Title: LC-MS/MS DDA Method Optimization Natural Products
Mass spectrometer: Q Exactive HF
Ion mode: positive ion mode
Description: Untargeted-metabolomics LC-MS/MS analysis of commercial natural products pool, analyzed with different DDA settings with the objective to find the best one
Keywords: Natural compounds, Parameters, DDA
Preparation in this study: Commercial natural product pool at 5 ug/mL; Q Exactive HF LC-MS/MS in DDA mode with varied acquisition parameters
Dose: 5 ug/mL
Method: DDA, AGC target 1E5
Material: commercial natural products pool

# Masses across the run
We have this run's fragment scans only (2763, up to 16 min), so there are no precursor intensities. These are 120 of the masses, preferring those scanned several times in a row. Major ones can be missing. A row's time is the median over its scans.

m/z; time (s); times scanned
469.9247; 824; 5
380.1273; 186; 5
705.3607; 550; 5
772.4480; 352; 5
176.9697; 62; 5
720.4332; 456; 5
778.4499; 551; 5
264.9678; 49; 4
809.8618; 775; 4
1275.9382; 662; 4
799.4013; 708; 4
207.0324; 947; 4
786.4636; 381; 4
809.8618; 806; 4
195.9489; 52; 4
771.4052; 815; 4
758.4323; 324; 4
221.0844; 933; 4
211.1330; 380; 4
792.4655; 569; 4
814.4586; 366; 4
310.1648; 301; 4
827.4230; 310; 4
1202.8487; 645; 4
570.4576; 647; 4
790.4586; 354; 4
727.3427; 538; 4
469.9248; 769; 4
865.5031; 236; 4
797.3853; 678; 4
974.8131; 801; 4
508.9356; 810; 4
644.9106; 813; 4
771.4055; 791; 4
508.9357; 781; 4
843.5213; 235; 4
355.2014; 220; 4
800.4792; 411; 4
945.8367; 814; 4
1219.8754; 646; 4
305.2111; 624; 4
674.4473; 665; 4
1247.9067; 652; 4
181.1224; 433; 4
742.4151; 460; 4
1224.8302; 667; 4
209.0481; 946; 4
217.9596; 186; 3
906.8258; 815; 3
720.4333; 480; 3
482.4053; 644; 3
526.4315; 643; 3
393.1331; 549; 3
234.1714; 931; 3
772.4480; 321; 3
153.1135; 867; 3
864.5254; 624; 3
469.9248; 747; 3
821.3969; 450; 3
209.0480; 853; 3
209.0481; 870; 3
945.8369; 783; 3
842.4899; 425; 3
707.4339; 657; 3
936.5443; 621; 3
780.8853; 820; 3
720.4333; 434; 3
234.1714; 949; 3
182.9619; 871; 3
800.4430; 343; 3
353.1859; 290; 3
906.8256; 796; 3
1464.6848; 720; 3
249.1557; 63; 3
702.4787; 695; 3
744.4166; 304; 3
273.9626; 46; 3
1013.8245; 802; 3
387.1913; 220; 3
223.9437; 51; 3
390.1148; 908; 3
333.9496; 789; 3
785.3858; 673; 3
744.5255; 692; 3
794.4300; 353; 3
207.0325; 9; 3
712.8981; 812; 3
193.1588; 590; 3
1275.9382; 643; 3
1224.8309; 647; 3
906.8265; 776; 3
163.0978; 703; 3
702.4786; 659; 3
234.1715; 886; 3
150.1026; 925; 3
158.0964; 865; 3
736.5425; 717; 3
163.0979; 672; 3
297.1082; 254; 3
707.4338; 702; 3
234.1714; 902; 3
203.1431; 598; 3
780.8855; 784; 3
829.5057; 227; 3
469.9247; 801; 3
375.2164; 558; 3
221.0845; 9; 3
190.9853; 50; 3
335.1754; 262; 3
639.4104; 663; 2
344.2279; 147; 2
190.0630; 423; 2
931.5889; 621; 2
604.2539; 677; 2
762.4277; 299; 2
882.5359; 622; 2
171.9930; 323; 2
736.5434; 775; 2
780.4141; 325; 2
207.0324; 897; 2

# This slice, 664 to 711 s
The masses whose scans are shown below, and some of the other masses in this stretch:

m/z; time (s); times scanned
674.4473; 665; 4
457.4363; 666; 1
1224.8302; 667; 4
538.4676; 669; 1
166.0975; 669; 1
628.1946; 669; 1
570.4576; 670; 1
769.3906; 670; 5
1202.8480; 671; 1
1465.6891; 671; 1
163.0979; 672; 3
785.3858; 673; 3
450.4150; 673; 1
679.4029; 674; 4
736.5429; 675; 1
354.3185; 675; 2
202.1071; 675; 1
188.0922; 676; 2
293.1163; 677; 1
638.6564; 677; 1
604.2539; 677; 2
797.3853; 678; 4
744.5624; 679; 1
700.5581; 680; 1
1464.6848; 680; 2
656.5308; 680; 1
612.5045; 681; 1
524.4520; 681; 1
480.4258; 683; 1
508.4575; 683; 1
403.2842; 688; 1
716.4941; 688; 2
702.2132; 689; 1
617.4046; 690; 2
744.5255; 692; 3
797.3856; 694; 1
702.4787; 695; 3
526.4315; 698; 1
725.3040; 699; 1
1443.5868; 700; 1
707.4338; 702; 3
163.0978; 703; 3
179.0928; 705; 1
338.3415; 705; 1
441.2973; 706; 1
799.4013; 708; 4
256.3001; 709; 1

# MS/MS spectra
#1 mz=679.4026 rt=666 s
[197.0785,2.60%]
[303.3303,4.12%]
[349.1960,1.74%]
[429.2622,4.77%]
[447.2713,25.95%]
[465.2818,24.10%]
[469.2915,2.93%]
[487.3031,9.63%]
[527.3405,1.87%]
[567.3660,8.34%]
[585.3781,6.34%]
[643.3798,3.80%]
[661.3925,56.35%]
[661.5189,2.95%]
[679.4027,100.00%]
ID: Losses from the precursor: H2O to 661.3925. Assigned ions: 661.3925 C35H58NaO10+, 487.3031 C27H44NaO6+, 465.2818 C24H42NaO7+, 447.2713 C24H40NaO6+, 429.2622 C24H38NaO5+, 197.0785 C8H14NaO4+. Tentatively Monensin B, COC(C(C)C(=O)O)C(C)C1OC2(CCC(C)(C3CCC(C)(C4OC(C5OC(O)(CO)C(C)CC5C)CC4C)O3)O2)CC(O)C1C or a related isomer (C35H60O11, [M+Na]+). Class: Fatty Acyls.
Possible structures for C35H60O11 [M+Na]+ (probability):
  Monensin B, COC(C(C)C(=O)O)C(C)C1OC2(CCC(C)(C3CCC(C)(C4OC(C5OC(O)(CO)C(C)CC5C)CC4C)O3)O2)CC(O)C1C: 0.43
  none of these: 0.57

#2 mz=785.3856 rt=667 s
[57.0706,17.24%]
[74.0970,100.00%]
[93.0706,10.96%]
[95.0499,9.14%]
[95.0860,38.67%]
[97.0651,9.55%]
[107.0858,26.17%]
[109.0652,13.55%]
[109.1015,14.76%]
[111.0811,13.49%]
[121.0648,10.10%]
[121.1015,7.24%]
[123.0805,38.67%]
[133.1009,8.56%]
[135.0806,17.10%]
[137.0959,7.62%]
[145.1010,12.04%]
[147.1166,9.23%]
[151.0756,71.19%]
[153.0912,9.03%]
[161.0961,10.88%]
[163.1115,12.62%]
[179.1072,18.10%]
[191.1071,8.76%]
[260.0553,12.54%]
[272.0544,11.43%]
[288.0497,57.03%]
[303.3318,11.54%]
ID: Assigned ions: 179.1072 C11H15O2+, 151.0756 C9H11O2+, 123.0805 C8H11O+, 107.0858 C8H11+, 95.0860 C7H11+, 74.0970 C4H12N+. Ion C41H57N2O13+, likely [M+H]+ of C41H56N2O13; structure open.

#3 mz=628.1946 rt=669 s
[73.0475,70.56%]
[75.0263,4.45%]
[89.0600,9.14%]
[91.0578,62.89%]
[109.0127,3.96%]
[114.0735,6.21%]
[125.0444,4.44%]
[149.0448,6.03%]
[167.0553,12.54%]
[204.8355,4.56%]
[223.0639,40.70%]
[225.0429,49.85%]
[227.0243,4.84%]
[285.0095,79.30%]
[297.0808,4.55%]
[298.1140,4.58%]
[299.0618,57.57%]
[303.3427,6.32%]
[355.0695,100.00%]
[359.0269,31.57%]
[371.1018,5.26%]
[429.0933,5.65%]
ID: Likely siloxane background ion.

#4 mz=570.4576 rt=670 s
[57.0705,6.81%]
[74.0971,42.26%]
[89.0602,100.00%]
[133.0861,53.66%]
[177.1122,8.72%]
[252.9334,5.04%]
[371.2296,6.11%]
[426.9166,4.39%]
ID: Peaks explained: 133.0861 C6H13O3+, 89.0602 C4H9O2+. Tentative composition C29H64NO9+. Class: Organooxygen compounds.

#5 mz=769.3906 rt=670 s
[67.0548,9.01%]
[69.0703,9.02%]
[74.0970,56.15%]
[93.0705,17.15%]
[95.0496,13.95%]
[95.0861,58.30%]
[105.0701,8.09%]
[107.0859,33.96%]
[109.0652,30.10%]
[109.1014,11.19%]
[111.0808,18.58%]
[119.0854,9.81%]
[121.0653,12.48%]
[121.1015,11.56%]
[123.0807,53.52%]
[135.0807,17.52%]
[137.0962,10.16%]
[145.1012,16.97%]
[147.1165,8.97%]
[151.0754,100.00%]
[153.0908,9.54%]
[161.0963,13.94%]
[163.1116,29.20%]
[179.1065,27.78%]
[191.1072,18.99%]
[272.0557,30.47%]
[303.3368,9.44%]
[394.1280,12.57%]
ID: Ion C41H57N2O12+, likely [M+H]+ of C41H56N2O12; structure open.
Possible structures for C41H56N2O12 [M+H]+ (probability):
  CCN(CC)C(=O)COc1cc2c(O)c3c(O)c(C)c4c(c13)C(=O)C(C)(OC=CC(OC)C(C)C(O)C(C)C(O)C(C)C(O)C(C)C=CC=C(C)C(=O)N2)O4: 0.29
  CCCNCc1c2c(O)c3c(O)c(C)c4c(c3c1O)C(=O)C(C)(OC=CC(OC)C(C)C(OC(C)=O)C(C)C(O)C(C)C(O)C(C)C=CC=C(C)C(=O)N2)O4: 0.07
  none of these: 0.64

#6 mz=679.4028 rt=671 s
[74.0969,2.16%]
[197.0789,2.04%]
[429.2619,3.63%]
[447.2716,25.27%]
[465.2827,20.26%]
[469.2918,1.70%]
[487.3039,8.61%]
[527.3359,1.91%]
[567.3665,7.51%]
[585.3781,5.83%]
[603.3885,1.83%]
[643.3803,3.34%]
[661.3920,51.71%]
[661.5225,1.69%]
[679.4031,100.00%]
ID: Losses from the precursor: H2O to 661.3920. Tentatively Monensin B, COC(C(C)C(=O)O)C(C)C1OC2(CCC(C)(C3CCC(C)(C4OC(C5OC(O)(CO)C(C)CC5C)CC4C)O3)O2)CC(O)C1C or a related isomer (C35H60O11, [M+Na]+). Class: Fatty Acyls.
Possible structures for C35H60O11 [M+Na]+ (probability):
  Monensin B, COC(C(C)C(=O)O)C(C)C1OC2(CCC(C)(C3CCC(C)(C4OC(C5OC(O)(CO)C(C)CC5C)CC4C)O3)O2)CC(O)C1C: 0.43
  none of these: 0.57

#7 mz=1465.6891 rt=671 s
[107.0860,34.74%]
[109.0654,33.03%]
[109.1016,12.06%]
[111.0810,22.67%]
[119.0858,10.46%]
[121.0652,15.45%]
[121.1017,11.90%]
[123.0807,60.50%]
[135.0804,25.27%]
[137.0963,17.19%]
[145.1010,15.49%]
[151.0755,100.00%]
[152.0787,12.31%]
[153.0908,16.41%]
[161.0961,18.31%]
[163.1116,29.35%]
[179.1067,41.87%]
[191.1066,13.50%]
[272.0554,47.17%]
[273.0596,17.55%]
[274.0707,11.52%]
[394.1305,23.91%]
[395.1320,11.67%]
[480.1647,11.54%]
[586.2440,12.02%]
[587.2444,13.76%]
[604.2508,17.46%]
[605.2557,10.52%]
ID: Low-mass fragments fit 163.1116 C11H15O+, 151.0755 C9H11O2+, 123.0807 C8H11O+, 109.0654 C7H9O+, 107.0860 C8H11+. No formula scored well. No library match.

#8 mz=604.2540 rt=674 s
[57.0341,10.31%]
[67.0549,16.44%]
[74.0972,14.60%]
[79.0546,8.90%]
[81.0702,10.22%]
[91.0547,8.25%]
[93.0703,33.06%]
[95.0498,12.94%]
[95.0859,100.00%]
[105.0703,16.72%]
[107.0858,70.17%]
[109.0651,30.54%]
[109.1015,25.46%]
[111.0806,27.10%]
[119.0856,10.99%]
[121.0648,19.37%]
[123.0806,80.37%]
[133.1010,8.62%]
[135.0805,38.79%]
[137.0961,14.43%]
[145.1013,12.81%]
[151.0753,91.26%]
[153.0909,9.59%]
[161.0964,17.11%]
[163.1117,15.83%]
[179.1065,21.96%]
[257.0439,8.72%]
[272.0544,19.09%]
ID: Tentative composition C34H38NO9+.
Possible structures for C34H41NO11 [M+H-2H2O]+ (probability):
  Demethyl-desacetyl-rifamycin S, CC1=CC=CC(C)C(O)C(C)C(O)C(C)C(O)C(C)C(O)C=COC2(C)Oc3c(C)c(O)c4c(c3C2=O)C(=O)C=C(NC1=O)C4=O: 0.10
  none of these: 0.90

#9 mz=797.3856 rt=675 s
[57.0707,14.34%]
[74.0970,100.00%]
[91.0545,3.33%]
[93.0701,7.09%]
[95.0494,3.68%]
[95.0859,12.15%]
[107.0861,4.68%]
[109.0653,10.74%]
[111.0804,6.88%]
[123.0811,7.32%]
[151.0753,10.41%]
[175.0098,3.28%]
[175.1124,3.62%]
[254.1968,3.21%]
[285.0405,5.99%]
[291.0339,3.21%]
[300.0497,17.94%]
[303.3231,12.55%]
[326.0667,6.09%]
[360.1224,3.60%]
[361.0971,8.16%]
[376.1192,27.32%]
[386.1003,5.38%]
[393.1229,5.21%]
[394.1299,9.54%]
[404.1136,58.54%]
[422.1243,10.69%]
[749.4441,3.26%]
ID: Ion C42H57N2O13+, likely [M+H]+ of C42H56N2O13; structure open. A better scan would help confirm this.

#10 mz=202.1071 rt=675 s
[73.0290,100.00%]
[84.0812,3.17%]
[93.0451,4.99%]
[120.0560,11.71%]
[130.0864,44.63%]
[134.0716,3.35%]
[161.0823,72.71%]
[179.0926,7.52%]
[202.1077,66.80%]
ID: Tentative composition C9H16NO4+. This spectrum alone may not be enough to confirm it.

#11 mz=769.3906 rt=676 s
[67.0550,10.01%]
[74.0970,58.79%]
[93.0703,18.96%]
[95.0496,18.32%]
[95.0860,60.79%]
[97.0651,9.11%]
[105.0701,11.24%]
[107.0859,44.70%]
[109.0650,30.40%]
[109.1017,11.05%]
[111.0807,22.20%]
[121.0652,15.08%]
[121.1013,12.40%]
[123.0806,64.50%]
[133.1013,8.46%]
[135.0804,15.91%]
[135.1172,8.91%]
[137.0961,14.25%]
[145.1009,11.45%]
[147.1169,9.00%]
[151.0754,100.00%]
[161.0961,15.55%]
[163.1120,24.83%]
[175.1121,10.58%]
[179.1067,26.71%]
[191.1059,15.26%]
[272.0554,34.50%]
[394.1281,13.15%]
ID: Ion C41H57N2O12+, likely [M+H]+ of C41H56N2O12; structure open.
Possible structures for C41H56N2O12 [M+H]+ (probability):
  CCN(CC)C(=O)COc1cc2c(O)c3c(O)c(C)c4c(c13)C(=O)C(C)(OC=CC(OC)C(C)C(O)C(C)C(O)C(C)C(O)C(C)C=CC=C(C)C(=O)N2)O4: 0.29
  CCCNCc1c2c(O)c3c(O)c(C)c4c(c3c1O)C(=O)C(C)(OC=CC(OC)C(C)C(OC(C)=O)C(C)C(O)C(C)C(O)C(C)C=CC=C(C)C(=O)N2)O4: 0.07
  none of these: 0.64

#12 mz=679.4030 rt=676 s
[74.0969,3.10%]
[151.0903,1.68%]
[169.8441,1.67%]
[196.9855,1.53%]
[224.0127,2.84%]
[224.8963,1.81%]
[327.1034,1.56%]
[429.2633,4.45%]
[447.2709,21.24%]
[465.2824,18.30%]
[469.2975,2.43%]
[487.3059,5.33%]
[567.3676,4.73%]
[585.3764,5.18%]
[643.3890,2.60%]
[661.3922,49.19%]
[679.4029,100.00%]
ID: Losses from the precursor: H2O to 661.3922. Tentatively Monensin B, COC(C(C)C(=O)O)C(C)C1OC2(CCC(C)(C3CCC(C)(C4OC(C5OC(O)(CO)C(C)CC5C)CC4C)O3)O2)CC(O)C1C or a related isomer (C35H60O11, [M+Na]+). Class: Fatty Acyls.
Possible structures for C35H60O11 [M+Na]+ (probability):
  Monensin B, COC(C(C)C(=O)O)C(C)C1OC2(CCC(C)(C3CCC(C)(C4OC(C5OC(O)(CO)C(C)CC5C)CC4C)O3)O2)CC(O)C1C: 0.43
  none of these: 0.57

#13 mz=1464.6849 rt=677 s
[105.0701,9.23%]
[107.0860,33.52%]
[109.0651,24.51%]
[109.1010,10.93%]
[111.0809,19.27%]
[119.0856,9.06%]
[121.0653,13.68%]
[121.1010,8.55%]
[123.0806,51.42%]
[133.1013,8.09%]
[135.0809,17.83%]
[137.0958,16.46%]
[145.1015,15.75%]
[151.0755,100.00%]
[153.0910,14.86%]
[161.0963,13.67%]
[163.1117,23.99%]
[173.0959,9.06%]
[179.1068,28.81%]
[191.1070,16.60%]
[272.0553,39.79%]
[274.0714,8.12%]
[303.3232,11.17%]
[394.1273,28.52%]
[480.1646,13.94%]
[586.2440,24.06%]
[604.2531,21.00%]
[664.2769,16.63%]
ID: Low-mass fragments fit 163.1117 C11H15O+, 151.0755 C9H11O2+, 123.0806 C8H11O+, 109.0651 C7H9O+, 107.0860 C8H11+. No formula scored well. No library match.

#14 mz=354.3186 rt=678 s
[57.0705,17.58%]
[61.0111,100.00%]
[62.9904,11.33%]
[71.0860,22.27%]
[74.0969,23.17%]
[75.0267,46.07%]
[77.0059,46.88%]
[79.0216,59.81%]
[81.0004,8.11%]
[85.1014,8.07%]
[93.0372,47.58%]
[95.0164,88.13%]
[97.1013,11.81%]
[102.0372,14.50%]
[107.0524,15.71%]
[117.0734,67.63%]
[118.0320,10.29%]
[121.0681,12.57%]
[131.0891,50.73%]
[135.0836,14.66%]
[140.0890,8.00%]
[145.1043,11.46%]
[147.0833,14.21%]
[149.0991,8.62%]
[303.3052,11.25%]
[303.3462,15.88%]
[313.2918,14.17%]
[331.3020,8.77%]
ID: Low-mass fragments fit 97.1013 C7H13+, 85.1014 C6H13+, 74.0969 C4H12N+, 71.0860 C5H11+. No formula scored well. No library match.

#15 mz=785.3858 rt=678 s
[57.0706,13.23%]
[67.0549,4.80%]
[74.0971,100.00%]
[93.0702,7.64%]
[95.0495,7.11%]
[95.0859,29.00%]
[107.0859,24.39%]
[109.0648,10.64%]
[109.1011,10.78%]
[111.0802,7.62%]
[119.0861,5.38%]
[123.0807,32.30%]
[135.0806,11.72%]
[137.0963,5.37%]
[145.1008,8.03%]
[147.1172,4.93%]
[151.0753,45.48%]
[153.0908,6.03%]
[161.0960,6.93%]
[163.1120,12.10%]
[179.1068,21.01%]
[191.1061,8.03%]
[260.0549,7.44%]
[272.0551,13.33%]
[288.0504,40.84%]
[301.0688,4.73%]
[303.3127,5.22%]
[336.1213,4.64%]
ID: Tentative composition C41H57N2O13+.

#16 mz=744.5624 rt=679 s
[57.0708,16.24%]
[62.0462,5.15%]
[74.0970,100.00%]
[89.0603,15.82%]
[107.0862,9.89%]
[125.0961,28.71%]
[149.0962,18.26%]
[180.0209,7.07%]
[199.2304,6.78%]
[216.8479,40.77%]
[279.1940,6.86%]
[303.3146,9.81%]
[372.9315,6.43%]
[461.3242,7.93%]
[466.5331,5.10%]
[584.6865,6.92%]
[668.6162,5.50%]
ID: Low-mass fragments fit 149.0962 C10H13O+, 125.0961 C8H13O+. No formula scored well. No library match.

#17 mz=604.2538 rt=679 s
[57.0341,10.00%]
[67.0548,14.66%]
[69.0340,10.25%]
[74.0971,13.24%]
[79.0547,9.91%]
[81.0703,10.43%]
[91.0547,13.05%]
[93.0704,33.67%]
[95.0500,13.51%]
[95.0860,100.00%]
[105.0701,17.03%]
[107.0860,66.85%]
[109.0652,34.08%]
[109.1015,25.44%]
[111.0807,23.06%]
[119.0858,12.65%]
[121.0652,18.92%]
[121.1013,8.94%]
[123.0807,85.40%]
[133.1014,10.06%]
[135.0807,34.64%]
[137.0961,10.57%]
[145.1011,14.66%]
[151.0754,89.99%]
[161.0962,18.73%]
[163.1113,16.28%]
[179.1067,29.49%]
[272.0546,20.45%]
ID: Tentative composition C34H38NO9+.
Possible structures for C34H41NO11 [M+H-2H2O]+ (probability):
  Demethyl-desacetyl-rifamycin S, CC1=CC=CC(C)C(O)C(C)C(O)C(C)C(O)C(C)C(O)C=COC2(C)Oc3c(C)c(O)c4c(c3C2=O)C(=O)C=C(NC1=O)C4=O: 0.10
  none of these: 0.90

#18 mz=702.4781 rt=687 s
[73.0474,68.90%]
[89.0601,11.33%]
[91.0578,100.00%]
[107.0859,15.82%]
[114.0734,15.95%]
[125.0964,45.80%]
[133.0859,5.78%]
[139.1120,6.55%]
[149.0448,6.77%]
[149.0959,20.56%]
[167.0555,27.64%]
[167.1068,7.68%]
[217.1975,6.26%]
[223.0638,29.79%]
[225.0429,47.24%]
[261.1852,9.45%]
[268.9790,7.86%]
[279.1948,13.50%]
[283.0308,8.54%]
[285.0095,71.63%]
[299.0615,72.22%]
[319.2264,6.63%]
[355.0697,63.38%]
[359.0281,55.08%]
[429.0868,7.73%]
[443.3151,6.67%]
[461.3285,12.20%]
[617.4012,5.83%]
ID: Likely siloxane background ion.

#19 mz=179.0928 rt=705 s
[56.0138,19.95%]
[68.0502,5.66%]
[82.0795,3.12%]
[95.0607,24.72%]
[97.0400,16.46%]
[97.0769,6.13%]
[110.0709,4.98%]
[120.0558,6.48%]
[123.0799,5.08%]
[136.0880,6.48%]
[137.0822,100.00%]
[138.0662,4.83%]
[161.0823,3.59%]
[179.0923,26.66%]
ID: Losses from the precursor: C2H2O to 137.0822. Assigned ions: 137.0822 C6H9N4+, 136.0880 C7H10N3+, 120.0558 C6H6N3+, 97.0400 C4H5N2O+, 95.0607 C5H7N2+, 56.0138 C2H2NO+. Ion C8H11N4O+, likely [M+H]+ of C8H10N4O; structure open.

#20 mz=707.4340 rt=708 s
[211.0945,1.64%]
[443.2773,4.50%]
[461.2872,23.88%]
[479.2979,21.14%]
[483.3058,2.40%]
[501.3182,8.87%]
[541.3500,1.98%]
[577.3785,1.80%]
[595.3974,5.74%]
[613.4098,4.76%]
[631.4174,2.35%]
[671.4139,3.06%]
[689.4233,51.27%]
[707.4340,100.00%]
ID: Losses from the precursor: H2O to 689.4233. Fragments: 689.4233 C37H62NaO10+, 631.4174 C35H60NaO8+, 501.3182 C28H46NaO6+, 479.2979 C25H44NaO7+, 461.2872 C25H42NaO6+, 443.2773 C25H40NaO5+. Ion C37H64NaO11+, likely [M+Na]+ of C37H64O11; structure open. Class: Fatty Acyls.
Possible structures for C37H64O11 [M+Na]+ (probability):
  CCC(C(=O)O)C(OC)C(C)C1OC2(CCC(C)(C3CCC(CC)(C4OC(C5OC(O)(CO)C(C)CC5C)CC4C)O3)O2)CC(O)C1C: 0.24
  CCC1(C2OC(C3OC(O)(CO)C(C)CC3C)CC2C)CCC(C2(C)CCC3(CC(O)C(C)C(C(C)C(CCCC(=O)O)OC)O3)O2)O1: 0.06
  CCC1(C2OC(C3OC(O)(CO)C(C)CC3C)CC2C)CCC(C2(C)CCC3(CC(O)C(C)C(C(C)C(OC)C(C)C(=O)OC)O3)O2)O1: 0.06
  CCC1(C2CCC(CC)(C3OC(C4OC(O)(CO)C(C)CC4C)CC3C)O2)CCC2(CC(O)C(C)C(C(C)C(OC)C(C)C(=O)O)O2)O1: 0.05
  Kijimicin, CCC(O)C1(C)CC(C)C(O)(C2CC(C)C(C3(C)CCC(C4CCC5(O4)OC(C(C)C(OC)C(C)C(=O)O)C(C)C(OC)C5C)O3)O2)O1: 0.04
  none of these: 0.55

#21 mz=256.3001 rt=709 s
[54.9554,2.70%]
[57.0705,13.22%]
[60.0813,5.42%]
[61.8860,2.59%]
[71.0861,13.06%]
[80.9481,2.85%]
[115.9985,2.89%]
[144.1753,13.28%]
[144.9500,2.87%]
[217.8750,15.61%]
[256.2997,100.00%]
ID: Ion formula C17H38N+; adduct and structure open. Class: Organonitrogen compounds.

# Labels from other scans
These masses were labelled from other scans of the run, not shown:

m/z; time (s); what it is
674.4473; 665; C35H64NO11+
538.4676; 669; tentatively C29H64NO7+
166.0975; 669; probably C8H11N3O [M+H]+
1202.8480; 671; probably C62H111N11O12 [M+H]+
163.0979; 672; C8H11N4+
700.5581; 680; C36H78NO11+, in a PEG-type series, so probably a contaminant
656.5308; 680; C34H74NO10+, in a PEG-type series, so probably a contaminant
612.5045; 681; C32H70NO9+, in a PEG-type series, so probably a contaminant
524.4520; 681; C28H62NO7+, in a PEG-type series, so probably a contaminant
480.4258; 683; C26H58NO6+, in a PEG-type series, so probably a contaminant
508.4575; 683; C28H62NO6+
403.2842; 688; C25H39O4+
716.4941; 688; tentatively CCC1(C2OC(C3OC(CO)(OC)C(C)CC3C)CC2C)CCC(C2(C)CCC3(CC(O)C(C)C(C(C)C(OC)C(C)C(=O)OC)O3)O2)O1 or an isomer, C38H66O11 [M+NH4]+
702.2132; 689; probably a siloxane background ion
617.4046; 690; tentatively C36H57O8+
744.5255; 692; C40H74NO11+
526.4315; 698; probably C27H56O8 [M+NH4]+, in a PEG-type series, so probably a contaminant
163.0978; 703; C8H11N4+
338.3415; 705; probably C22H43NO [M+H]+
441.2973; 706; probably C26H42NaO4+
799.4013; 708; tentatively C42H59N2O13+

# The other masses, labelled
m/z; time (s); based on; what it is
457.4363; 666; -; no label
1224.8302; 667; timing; probably [M+Na]+ of the molecule that gives 1202.8480 (C62H111N11O12)
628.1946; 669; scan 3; probably a siloxane background ion
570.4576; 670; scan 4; tentatively C29H64NO9+, in a PEG-type series, so probably a contaminant
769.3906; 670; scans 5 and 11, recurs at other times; probably C41H56N2O12 [M+H]+ (perhaps background, or a peak's tail)
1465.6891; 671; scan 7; no label
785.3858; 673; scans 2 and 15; probably C41H56N2O13 [M+H]+
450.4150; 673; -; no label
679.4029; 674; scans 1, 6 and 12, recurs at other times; tentatively Monensin B or an isomer, C35H60O11 [M+Na]+ (perhaps background, or a peak's tail)
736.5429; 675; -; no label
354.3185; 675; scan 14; no label
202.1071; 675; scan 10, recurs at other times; tentatively C9H16NO4+ (perhaps background, or a peak's tail)
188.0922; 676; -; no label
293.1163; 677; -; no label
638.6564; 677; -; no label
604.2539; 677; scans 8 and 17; tentatively C34H38NO9+
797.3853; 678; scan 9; probably C42H56N2O13 [M+H]+
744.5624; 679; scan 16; no label
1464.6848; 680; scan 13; no label
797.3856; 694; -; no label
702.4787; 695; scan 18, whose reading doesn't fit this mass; no label
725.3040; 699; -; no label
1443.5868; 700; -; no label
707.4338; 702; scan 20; probably C37H64O11 [M+Na]+
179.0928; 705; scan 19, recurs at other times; probably C8H10N4O [M+H]+ (perhaps background, or a peak's tail)
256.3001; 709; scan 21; C17H38N+

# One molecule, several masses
- At 671 s, 2 masses probably come from one molecule, C62H111N11O12: 1202.8480 [M+H]+ and 1224.8302 [M+Na]+.